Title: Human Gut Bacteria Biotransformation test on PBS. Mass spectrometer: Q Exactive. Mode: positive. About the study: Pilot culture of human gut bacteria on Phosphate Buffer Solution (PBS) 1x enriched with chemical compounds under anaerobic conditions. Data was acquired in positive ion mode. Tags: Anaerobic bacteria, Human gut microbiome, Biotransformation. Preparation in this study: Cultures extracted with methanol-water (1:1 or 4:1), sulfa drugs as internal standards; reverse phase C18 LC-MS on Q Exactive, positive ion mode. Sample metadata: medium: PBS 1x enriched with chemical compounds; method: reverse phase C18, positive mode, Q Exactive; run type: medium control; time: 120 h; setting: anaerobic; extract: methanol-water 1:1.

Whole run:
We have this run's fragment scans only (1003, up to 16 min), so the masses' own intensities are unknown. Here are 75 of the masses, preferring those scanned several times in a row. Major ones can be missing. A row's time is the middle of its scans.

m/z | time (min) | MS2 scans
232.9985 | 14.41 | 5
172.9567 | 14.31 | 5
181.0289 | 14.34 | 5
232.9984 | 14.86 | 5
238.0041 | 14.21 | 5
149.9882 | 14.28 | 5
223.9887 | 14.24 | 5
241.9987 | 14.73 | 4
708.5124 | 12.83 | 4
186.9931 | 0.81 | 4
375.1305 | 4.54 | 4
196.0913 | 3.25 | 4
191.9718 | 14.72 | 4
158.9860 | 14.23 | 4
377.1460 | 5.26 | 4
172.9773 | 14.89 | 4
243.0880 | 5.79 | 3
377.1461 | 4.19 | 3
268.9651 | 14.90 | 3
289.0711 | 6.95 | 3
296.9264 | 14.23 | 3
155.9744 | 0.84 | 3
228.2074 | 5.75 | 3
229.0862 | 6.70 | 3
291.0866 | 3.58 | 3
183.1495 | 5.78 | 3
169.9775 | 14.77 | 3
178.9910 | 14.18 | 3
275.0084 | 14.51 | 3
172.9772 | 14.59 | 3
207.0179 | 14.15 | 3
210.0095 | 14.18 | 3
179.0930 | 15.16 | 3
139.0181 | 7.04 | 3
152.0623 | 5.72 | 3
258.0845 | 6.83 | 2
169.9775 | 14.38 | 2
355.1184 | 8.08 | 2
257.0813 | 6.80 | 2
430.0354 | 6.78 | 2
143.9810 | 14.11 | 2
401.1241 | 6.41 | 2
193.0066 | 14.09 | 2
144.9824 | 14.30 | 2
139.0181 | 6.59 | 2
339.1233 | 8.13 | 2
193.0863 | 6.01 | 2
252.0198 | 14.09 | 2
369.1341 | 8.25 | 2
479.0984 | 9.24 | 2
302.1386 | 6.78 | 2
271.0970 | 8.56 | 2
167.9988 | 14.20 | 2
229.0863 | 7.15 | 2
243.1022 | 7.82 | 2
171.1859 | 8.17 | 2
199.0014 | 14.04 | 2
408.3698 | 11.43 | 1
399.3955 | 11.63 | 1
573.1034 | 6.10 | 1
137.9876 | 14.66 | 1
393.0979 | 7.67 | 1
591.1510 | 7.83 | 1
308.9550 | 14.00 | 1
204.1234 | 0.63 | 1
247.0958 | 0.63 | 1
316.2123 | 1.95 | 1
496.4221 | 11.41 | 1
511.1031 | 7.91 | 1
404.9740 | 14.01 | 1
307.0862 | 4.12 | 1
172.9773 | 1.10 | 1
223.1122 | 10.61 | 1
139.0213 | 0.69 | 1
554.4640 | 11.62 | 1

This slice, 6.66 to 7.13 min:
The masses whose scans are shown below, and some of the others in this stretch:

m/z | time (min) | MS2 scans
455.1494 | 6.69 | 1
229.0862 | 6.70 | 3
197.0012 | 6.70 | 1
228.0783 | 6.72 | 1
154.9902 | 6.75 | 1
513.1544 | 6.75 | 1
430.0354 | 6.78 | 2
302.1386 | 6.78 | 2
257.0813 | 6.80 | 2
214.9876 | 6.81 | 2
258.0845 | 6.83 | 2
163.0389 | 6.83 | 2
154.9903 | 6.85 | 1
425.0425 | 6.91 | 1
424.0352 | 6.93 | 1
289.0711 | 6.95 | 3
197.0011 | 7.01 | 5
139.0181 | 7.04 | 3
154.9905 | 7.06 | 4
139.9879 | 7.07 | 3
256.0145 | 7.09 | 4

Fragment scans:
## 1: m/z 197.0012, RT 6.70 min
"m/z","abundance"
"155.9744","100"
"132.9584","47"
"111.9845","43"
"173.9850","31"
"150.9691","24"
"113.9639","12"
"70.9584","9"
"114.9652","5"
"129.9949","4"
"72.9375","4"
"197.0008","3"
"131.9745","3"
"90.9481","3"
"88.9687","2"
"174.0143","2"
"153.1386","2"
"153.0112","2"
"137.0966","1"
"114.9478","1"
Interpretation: Reads as inorganic or metal-containing ion.

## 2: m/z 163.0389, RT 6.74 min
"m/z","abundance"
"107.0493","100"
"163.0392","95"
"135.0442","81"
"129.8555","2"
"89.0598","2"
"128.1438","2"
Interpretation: Likely formula C9H6O3 ([M+H]+, ion C9H7O3+).
Assigned peaks: m/z 163.0392 precursor | m/z 135.0442 C8H7O2+ (CO lost) | m/z 107.0493 C7H7O+ (C2O2 lost)

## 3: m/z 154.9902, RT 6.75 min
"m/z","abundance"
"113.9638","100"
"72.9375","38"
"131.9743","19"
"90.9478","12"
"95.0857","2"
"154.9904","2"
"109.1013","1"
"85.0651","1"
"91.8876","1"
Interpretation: Reads as inorganic or metal-containing ion.

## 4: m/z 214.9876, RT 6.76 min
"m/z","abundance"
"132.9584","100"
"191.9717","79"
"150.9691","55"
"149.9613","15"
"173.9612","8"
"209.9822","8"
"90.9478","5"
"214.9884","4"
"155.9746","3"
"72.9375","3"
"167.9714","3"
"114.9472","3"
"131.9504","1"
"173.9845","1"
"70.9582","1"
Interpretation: Reads as inorganic or metal-containing ion.

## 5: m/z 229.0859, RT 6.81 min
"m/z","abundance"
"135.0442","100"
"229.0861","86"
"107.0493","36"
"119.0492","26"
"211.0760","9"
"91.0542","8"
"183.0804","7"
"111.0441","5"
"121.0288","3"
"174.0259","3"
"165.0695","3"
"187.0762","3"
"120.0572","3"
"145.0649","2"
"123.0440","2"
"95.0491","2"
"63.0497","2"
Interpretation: Likely O=C1C=C(C=Cc2ccc(O)cc2)C=C(O)C1 (C14H12O3, [M+H]+).
Assigned peaks: m/z 229.0861 precursor | m/z 211.0760 C14H11O2+ (H2O lost) | m/z 183.0804 C13H11O+ (CH2O2 lost) | m/z 135.0442 C8H7O2+ (piece *C=CC1=CC(=O)CC(O)=C1) | m/z 119.0492 C8H7O+ (piece *C=Cc1ccc(O)cc1) | m/z 111.0441 C6H7O2+ (piece *C1=CC(=O)CC(O)=C1) | m/z 107.0493 C7H7O+ (C7H6O2 lost) | m/z 91.0542 C7H7+ benzyl/tropylium
Candidates for C14H12O3 [M+H]+, with the chance of each: O=C1C=C(C=Cc2ccc(O)cc2)C=C(O)C1 (75%) | none of these (25%)

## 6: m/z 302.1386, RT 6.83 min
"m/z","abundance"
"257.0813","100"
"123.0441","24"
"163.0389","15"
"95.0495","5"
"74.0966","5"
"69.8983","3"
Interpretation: Precursor loses C2H7N to 257.0813. Candidate ion formulas, none certain: C17H20NO4+, score 0.80. The first would be C17H19NO4 as [M+H]+. If C17H20NO4+: fragments: 257.0813 C15H13O4+, 163.0389 C9H7O3+, 123.0441 C7H7O2+, 95.0495 C6H7O+, 74.0966 C4H12N+.

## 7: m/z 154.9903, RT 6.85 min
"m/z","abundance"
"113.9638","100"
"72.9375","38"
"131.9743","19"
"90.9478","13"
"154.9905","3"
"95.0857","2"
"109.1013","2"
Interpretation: Reads as inorganic or metal-containing ion.

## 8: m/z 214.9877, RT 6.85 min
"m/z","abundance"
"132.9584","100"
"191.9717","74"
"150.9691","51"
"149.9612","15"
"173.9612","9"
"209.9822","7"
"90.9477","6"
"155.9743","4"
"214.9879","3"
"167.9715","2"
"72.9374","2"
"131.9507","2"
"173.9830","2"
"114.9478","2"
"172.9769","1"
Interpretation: Reads as inorganic or metal-containing ion.

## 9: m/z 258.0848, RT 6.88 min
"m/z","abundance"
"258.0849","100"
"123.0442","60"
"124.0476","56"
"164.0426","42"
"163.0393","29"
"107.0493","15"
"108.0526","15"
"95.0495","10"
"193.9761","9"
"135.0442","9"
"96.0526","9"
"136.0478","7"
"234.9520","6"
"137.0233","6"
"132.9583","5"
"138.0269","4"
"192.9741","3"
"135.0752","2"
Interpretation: Best ion formula, uncertain: C15H13O4+. What was isolated is the M+1 isotope of that ion.

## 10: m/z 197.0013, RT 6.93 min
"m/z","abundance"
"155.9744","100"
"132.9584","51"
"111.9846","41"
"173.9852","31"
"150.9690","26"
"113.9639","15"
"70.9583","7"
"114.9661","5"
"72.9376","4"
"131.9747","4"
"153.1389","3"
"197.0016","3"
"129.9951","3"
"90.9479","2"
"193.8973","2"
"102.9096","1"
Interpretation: Reads as inorganic or metal-containing ion.

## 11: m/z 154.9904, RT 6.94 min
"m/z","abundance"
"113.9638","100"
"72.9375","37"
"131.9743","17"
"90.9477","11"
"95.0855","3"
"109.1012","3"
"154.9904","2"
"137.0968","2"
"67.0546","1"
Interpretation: Reads as inorganic or metal-containing ion.

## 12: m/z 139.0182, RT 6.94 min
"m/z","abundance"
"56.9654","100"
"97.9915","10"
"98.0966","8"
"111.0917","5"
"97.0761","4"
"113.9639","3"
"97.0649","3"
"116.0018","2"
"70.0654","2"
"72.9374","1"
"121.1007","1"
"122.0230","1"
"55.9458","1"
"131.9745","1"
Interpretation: Reads as calcium adduct ion (CaC4H7N2O+). This scan alone may not settle the call.

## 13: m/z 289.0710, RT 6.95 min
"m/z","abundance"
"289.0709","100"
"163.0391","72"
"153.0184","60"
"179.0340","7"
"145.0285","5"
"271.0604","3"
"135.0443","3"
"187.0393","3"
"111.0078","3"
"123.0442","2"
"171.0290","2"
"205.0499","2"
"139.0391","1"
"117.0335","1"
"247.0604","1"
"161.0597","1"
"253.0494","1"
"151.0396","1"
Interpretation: [M+H]+ of C15H12O6; probably Eriodictyol, O=C1CC(c2ccc(O)c(O)c2)Oc2cc(O)cc(O)c21 or a near isomer.
Assigned peaks: m/z 289.0709 precursor | m/z 271.0604 C15H11O5+ (H2O lost) | m/z 179.0340 C9H7O4+ (C6H6O2 lost) | m/z 163.0391 C9H7O3+ (C6H6O3 lost) | m/z 153.0184 C7H5O4+ (C8H8O2 lost) | m/z 145.0285 C9H5O2+ (C6H8O4 lost)
Candidates for C15H12O6 [M+H]+, with the chance of each: Eriodictyol, O=C1CC(c2ccc(O)c(O)c2)Oc2cc(O)cc(O)c21 (47%) | 2',3,4,4',6'-pentahydroxychalcone, O=C(C=Cc1ccc(O)c(O)c1)c1c(O)cc(O)cc1O (22%) | none of these (31%)

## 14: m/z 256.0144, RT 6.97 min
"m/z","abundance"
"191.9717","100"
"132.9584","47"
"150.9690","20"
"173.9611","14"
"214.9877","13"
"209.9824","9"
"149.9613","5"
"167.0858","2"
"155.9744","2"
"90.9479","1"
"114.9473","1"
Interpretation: Reads as inorganic or metal-containing ion.

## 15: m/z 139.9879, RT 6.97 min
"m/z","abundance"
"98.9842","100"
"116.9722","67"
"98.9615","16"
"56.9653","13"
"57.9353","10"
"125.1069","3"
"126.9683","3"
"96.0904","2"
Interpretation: Reads as inorganic or metal-containing ion.

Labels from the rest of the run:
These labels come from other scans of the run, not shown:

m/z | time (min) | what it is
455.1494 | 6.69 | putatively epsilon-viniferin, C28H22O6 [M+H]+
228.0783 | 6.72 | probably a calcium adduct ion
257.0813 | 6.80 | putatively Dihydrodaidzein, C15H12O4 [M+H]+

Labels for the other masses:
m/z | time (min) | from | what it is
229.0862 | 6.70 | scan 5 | likely O=C1C=C(C=Cc2ccc(O)cc2)C=C(O)C1, C14H12O3 [M+H]+
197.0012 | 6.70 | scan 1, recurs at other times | probably an inorganic or metal-containing ion (perhaps background, or a peak's tail)
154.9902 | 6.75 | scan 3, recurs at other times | probably an inorganic or metal-containing ion (perhaps background, or a peak's tail)
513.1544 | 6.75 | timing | probably [2M+H]+ of the molecule that gives 257.0813 (putatively Dihydrodaidzein)
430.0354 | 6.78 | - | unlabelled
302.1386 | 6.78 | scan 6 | unlabelled
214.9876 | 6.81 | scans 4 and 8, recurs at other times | probably an inorganic or metal-containing ion (perhaps background, or a peak's tail)
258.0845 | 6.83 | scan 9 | perhaps an isotope peak of C15H13O4+
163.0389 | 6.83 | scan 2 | probably C9H6O3 [M+H]+
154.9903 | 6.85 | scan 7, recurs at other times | probably an inorganic or metal-containing ion (perhaps background, or a peak's tail)
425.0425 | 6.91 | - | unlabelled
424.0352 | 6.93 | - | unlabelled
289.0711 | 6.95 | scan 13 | likely Eriodictyol or an isomer, C15H12O6 [M+H]+
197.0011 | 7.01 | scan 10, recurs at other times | probably an inorganic or metal-containing ion (perhaps background, or a peak's tail)
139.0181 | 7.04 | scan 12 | probably a calcium adduct ion
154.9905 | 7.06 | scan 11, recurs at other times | probably an inorganic or metal-containing ion (perhaps background, or a peak's tail)
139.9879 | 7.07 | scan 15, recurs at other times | probably an inorganic or metal-containing ion (perhaps background, or a peak's tail)
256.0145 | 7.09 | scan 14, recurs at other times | probably an inorganic or metal-containing ion (perhaps background, or a peak's tail)

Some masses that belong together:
- At 6.80 min, 2 masses probably come from one molecule, putatively Dihydrodaidzein (C15H12O4): 257.0813 [M+H]+ and 513.1544 [2M+H]+.